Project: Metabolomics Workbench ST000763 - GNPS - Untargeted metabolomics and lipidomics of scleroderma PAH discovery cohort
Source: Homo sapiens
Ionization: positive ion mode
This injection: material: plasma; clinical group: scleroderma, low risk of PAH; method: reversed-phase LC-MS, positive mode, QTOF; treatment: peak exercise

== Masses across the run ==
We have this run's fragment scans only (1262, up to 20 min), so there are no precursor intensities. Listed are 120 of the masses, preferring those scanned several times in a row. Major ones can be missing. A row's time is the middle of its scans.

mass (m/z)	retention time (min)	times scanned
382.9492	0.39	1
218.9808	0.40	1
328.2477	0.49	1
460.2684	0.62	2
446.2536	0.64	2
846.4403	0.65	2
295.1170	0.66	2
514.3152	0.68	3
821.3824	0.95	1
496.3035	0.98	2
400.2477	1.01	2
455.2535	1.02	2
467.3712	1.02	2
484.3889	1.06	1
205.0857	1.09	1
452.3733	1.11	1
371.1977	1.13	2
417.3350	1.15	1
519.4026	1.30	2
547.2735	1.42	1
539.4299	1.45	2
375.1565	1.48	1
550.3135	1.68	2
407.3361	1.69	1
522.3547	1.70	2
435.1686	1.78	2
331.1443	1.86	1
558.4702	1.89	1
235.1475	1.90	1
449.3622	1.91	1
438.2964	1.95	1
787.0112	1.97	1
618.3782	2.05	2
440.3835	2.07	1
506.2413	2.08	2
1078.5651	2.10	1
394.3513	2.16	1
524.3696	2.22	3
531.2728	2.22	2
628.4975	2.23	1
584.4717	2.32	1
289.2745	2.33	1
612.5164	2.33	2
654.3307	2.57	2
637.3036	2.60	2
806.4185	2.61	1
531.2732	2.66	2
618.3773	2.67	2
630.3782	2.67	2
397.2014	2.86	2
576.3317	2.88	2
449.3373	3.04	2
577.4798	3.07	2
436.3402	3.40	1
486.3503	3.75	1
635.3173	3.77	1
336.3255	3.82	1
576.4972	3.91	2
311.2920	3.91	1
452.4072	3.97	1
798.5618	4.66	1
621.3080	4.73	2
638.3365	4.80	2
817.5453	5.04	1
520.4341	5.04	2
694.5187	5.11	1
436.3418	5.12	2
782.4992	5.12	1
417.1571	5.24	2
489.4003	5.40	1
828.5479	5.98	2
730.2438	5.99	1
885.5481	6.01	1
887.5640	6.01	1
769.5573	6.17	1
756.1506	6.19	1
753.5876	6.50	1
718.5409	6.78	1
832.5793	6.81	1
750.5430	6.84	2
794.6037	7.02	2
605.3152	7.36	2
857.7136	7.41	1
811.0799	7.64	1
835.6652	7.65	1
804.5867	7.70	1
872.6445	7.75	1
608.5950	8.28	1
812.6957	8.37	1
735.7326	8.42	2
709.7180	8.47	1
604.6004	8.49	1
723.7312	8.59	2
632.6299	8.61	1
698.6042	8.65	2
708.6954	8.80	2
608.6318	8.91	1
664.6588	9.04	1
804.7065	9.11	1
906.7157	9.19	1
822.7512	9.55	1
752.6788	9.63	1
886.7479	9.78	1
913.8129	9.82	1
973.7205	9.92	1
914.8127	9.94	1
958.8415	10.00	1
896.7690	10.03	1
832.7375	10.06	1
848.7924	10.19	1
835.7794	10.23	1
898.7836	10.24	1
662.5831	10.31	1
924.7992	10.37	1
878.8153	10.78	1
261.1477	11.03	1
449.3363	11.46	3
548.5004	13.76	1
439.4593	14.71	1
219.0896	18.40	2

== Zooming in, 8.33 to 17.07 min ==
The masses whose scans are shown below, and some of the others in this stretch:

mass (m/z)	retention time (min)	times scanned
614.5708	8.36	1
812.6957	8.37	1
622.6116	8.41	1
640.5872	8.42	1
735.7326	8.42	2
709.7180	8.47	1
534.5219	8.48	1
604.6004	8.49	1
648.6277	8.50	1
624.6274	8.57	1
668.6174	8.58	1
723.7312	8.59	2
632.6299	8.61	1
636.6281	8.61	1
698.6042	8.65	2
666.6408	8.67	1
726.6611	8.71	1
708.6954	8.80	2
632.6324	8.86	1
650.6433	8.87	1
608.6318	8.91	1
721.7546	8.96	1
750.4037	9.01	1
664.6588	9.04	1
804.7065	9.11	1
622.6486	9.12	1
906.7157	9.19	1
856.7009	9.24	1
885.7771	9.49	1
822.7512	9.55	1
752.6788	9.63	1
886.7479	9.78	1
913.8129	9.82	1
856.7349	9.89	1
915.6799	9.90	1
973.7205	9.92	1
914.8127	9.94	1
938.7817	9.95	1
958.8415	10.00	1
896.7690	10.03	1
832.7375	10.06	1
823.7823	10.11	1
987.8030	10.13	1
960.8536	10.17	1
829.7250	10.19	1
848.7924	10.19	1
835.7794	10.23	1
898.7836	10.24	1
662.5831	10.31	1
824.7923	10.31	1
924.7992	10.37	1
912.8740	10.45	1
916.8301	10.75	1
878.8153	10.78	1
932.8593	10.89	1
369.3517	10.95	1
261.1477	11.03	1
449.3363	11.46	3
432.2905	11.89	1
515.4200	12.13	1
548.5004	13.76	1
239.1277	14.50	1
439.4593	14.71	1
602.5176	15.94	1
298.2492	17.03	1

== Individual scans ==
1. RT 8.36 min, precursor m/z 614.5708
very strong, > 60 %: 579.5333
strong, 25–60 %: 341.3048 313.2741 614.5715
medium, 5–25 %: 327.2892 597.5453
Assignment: Level 3: DG 16:0_18:0 | C37H72O5 | [M+NH4]+. The spectrum gives chain length, not branching or attachment site.
Peak formulas, by exact mass:
614.5715 precursor
597.5453 C37H73O5+ (loss of NH3)
579.5333 C37H71O4+ (loss of H2O + NH3)
341.3048 C21H41O3+
327.2892 C20H39O3+
313.2741 C19H37O3+

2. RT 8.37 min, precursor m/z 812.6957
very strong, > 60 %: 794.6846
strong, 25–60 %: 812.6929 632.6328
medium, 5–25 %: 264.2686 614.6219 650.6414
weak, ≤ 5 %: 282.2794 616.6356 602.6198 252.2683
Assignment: Ion C48H94NO8+, likely [M+H]+ of C48H93NO8; structure open.
Peak formulas, by exact mass:
812.6929 precursor
794.6846 C48H92NO7+ (loss of H2O)
632.6328 C42H82NO2+ (loss of C6H12O6)
614.6219 C42H80NO+ (loss of C6H14O7)
264.2686 C18H34N+

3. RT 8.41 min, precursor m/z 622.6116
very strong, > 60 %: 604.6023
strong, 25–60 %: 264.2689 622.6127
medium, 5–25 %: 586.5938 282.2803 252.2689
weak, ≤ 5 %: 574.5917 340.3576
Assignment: The fragments point to ceramide: Cer 18:1;O2/22:0, C40H79NO3, [M+H]+. Double-bond positions are not determined.
Peak formulas, by exact mass:
622.6127 precursor
604.6023 C40H78NO2+ (loss of H2O)
586.5938 C40H76NO+ (loss of 2 H2O)
574.5917 C39H76NO+ (loss of CH4O2)
282.2803 C18H36NO+
264.2689 C18H34N+
252.2689 C17H34N+

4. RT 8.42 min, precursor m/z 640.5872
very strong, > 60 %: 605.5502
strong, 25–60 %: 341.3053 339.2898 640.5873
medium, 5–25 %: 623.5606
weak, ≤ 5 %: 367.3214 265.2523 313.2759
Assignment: The fragments point to diacylglycerol: DG 18:0_18:1, C39H74O5, [M+NH4]+.
Peak formulas, by exact mass:
640.5873 precursor
623.5606 C39H75O5+ (loss of NH3)
605.5502 C39H73O4+ (loss of H2O + NH3)
341.3053 C21H41O3+
339.2898 C21H39O3+

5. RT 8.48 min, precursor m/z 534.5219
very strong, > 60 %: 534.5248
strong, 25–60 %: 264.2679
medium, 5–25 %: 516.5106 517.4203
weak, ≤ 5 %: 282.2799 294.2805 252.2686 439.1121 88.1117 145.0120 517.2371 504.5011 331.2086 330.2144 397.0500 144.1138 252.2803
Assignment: [M+H-H2O]+ of Cer 18:1;O2/17:0, C35H69NO3 (rule-based lipid annotation). Double-bond positions are not determined.
Peak formulas, by exact mass:
534.5248 precursor
294.2805 C19H36NO+
282.2799 C18H36NO+
264.2679 C18H34N+
252.2686 C17H34N+
88.1117 C5H14N+

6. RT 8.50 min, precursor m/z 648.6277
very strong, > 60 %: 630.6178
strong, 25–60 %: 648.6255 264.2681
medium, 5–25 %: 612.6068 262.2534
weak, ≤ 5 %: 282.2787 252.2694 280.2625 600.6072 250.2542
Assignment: Ion formula C42H82NO3+; adduct and structure open. Class: Sphingolipids.
Peak formulas, by exact mass:
648.6255 precursor
630.6178 C42H80NO2+ (loss of H2O)
612.6068 C42H78NO+ (loss of 2 H2O)
264.2681 C18H34N+
262.2534 C18H32N+

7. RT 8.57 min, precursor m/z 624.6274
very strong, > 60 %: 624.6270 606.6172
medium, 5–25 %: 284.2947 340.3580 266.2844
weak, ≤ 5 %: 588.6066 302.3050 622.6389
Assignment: Lipid Cer 40:0;O2 (C40H81NO3, [M+H]+), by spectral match. Only the total of carbons and double bonds is known.
Peak formulas, by exact mass:
624.6270 precursor
606.6172 C40H80NO2+ (loss of H2O)
588.6066 C40H78NO+ (loss of 2 H2O)
340.3580 C22H46NO+
302.3050 C18H40NO2+
284.2947 C18H38NO+
266.2844 C18H36N+

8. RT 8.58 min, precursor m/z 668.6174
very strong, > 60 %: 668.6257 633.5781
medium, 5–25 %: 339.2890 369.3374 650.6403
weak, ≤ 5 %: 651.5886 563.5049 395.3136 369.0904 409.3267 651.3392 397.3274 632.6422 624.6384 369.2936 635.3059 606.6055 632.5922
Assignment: The fragments point to diacylglycerol: DG 18:1_20:0, C41H78O5, [M+NH4]+. Chain lengths come from the fragments; sn-positions and double-bond positions are open.
Peak formulas, by exact mass:
668.6257 precursor
369.3374 C23H45O3+
339.2890 C21H39O3+

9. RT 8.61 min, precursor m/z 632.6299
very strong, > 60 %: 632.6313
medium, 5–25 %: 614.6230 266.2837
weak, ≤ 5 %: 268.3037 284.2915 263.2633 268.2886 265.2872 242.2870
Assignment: Ion formula C42H82NO2+; adduct and structure open.
Peak formulas, by exact mass:
632.6313 precursor
614.6230 C42H80NO+ (loss of H2O)
266.2837 C18H36N+

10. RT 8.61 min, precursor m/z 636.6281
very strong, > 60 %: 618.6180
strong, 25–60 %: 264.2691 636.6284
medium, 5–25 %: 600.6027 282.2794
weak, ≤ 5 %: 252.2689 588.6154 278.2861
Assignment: [M+H]+ of Cer 18:1;O2/23:0, C41H81NO3 (rule-based lipid annotation). Double-bond positions are not determined.
Peak formulas, by exact mass:
636.6284 precursor
618.6180 C41H80NO2+ (loss of H2O)
282.2794 C18H36NO+
264.2691 C18H34N+

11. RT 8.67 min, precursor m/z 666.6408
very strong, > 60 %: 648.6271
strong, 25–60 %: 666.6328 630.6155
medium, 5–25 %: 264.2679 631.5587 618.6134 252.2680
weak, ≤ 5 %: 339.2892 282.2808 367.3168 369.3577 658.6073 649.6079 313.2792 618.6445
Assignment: Lipid Cer 42:1;O3 (C42H83NO4, [M+H]+); chains and positions are not fixed.
Peak formulas, by exact mass:
666.6328 precursor
648.6271 C42H82NO3+ (loss of H2O)
630.6155 C42H80NO2+ (loss of 2 H2O)
264.2679 C18H34N+
252.2680 C17H34N+

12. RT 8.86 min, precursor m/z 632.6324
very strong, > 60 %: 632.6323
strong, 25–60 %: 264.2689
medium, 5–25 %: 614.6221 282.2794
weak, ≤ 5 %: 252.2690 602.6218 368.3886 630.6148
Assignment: Ion formula C42H82NO2+; adduct and structure open. Class: Sphingolipids.
Peak formulas, by exact mass:
632.6323 precursor
614.6221 C42H80NO+ (loss of H2O)
602.6218 C41H80NO+ (loss of CH2O)
282.2794 C18H36NO+
264.2689 C18H34N+
252.2690 C17H34N+

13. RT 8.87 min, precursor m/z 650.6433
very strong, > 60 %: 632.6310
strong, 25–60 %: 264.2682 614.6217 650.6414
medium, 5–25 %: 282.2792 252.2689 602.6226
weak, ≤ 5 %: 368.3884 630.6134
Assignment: Cer 18:1;O2/24:0, C42H83NO3, [M+H]+; ceramide by its class-specific fragments.
Peak formulas, by exact mass:
650.6414 precursor
614.6217 C42H80NO+ (loss of 2 H2O)
602.6226 C41H80NO+ (loss of CH4O2)
368.3884 C24H50NO+
282.2792 C18H36NO+
264.2682 C18H34N+
252.2689 C17H34N+

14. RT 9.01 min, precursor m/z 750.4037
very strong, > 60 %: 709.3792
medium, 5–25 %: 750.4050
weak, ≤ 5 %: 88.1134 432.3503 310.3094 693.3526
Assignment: Tentative formulas, best first: C39H60NO13+, score 0.08.

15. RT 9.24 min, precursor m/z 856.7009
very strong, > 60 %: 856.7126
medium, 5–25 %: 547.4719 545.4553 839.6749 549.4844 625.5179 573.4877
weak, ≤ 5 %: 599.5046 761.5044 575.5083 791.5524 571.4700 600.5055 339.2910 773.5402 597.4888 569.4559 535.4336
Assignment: Ion formula probably C53H94NO7+.
Peak formulas, by exact mass:
856.7126 precursor
839.6749 C53H91O7+ (loss of NH3)
625.5179 C41H69O4+
599.5046 C39H67O4+
597.4888 C39H65O4+
573.4877 C37H65O4+
571.4700 C37H63O4+
569.4559 C37H61O4+
547.4719 C35H63O4+
545.4553 C35H61O4+
535.4336 C33H59O5+
339.2910 C21H39O3+

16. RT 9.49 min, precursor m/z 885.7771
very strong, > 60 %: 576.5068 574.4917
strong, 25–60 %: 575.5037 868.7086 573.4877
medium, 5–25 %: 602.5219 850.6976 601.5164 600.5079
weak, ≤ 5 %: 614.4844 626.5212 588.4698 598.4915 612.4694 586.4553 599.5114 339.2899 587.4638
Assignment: Ion formula probably C56H102NO6+. The selected precursor is its M+1 isotope peak.

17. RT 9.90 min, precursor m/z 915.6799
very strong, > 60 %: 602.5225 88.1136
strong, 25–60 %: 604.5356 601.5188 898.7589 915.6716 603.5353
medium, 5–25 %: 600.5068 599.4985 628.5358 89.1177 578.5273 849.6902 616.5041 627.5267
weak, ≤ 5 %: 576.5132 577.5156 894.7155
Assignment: Ion formula probably C57H96KO6+.
Peak formulas, by exact mass:
628.5358 C43H73K+•
627.5267 C43H72K+
604.5356 C41H73K+•
603.5353 C39H71O4+
602.5225 C41H71K+•
601.5188 C39H69O4+
600.5068 C41H69K+•
599.4985 C41H68K+
577.5156 C39H70K+

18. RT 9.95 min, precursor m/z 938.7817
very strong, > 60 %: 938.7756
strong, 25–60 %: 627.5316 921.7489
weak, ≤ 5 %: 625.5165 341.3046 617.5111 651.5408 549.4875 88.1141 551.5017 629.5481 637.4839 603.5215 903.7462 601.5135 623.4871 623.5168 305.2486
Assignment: Ion formula probably C59H104NO7+.

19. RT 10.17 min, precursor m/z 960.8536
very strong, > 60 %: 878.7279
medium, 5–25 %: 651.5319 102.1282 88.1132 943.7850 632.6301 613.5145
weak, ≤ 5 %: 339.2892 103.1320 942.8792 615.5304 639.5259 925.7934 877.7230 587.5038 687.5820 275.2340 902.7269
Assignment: Low-mass fragments fit 102.1282 C6H16N+, 88.1132 C5H14N+.

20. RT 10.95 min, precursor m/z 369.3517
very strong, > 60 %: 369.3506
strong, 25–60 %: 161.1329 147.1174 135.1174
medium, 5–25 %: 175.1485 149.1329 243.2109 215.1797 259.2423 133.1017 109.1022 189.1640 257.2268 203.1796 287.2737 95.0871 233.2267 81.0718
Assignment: Ion formula C27H45+; adduct and structure open.
Peak formulas, by exact mass:
369.3506 precursor
287.2737 C21H35+ (loss of C6H10)
259.2423 C19H31+ (loss of C8H14)
257.2268 C19H29+ (loss of C8H16)
243.2109 C18H27+ (loss of C9H18)
233.2267 C17H29+ (loss of C10H16)
215.1797 C16H23+ (loss of C11H22)
203.1796 C15H23+ (loss of C12H22)
189.1640 C14H21+ (loss of C13H24)
175.1485 C13H19+ (loss of C14H26)
161.1329 C12H17+
149.1329 C11H17+
147.1174 C11H15+
135.1174 C10H15+
133.1017 C10H13+
109.1022 C8H13+

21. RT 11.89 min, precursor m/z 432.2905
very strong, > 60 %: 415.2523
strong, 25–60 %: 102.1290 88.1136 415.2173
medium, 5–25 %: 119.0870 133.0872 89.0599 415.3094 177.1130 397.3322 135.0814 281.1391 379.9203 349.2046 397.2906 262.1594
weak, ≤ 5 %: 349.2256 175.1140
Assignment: Low-mass fragments fit 135.0814 C9H11O+, 133.0872 C6H13O3+, 89.0599 C4H9O2+. Often a marker: 133.0872 (polyethylene glycol unit); isomers are possible.

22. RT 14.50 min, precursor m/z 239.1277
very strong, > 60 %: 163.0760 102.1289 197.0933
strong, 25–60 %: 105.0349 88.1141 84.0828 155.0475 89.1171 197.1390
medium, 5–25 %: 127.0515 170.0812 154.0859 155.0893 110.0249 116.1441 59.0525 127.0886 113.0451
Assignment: Low-mass fragments fit 102.1289 C6H16N+.

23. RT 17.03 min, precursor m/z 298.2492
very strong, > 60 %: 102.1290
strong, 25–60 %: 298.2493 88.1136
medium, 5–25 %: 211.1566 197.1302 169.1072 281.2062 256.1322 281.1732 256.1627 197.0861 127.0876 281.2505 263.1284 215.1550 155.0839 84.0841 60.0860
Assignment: Low-mass fragments fit 127.0876 C6H11N2O+, 102.1290 C6H16N+.

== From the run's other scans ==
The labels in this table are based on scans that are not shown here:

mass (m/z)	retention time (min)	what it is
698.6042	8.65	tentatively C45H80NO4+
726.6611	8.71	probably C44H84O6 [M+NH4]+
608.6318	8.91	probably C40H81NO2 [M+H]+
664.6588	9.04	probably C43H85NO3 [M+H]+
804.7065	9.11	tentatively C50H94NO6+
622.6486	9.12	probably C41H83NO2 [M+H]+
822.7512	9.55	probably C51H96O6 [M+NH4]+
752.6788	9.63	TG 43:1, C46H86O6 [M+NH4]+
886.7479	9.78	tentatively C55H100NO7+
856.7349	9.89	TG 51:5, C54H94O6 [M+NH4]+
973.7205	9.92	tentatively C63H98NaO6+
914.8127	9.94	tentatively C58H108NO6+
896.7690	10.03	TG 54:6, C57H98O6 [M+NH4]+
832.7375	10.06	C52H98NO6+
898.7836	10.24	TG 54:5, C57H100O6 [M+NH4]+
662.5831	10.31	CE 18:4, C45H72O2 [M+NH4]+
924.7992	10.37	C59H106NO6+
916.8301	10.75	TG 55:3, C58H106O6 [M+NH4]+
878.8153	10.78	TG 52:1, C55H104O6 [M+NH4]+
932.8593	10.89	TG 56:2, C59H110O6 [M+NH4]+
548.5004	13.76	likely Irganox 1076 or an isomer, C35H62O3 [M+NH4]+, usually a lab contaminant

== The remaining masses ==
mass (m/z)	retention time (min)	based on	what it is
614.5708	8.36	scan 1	DG 16:0_18:0, C37H72O5 [M+NH4]+
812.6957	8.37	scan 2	probably C48H93NO8 [M+H]+
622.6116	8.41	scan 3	Cer 18:1;O2/22:0, C40H79NO3 [M+H]+
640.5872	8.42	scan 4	DG 18:0_18:1, C39H74O5 [M+NH4]+
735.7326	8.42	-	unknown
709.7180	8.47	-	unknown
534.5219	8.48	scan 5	Cer 18:1;O2/17:0, C35H69NO3 [M+H-H2O]+
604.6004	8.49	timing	probably [M+H-H2O]+ of the molecule that gives 622.6116 (Cer 18:1;O2/22:0)
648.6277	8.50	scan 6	C42H82NO3+
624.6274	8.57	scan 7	putatively Cer 40:0;O2, C40H81NO3 [M+H]+
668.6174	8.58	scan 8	DG 18:1_20:0, C41H78O5 [M+NH4]+
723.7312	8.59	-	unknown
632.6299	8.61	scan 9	C42H82NO2+
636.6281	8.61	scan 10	Cer 18:1;O2/23:0, C41H81NO3 [M+H]+
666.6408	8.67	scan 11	Cer 42:1;O3, C42H83NO4 [M+H]+
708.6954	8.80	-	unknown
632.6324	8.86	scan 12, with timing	probably [M+H-H2O]+ of the molecule that gives 650.6433 (Cer 18:1;O2/24:0)
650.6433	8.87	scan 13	Cer 18:1;O2/24:0, C42H83NO3 [M+H]+
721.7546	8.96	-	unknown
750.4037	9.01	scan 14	unknown
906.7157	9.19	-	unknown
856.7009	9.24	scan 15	tentatively C53H94NO7+
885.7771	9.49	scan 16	perhaps an isotope peak of C56H102NO6+
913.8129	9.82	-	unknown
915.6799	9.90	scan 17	tentatively C57H96KO6+
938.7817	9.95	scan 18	tentatively C59H104NO7+
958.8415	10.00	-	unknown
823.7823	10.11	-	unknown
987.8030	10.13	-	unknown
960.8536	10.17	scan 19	unknown
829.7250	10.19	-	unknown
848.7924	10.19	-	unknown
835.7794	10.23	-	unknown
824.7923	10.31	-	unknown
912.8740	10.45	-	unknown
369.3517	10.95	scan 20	C27H45+
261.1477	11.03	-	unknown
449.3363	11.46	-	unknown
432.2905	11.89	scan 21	unknown
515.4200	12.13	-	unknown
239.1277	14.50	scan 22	unknown
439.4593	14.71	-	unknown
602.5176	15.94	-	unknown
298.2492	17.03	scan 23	unknown

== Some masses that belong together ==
- At 8.41 min, 2 masses probably come from one molecule, Cer 18:1;O2/22:0 (C40H79NO3): 622.6116 [M+H]+ and 604.6004 [M+H-H2O]+.
- At 8.87 min, 2 masses probably come from one molecule, Cer 18:1;O2/24:0 (C42H83NO3): 650.6433 [M+H]+ and 632.6324 [M+H-H2O]+.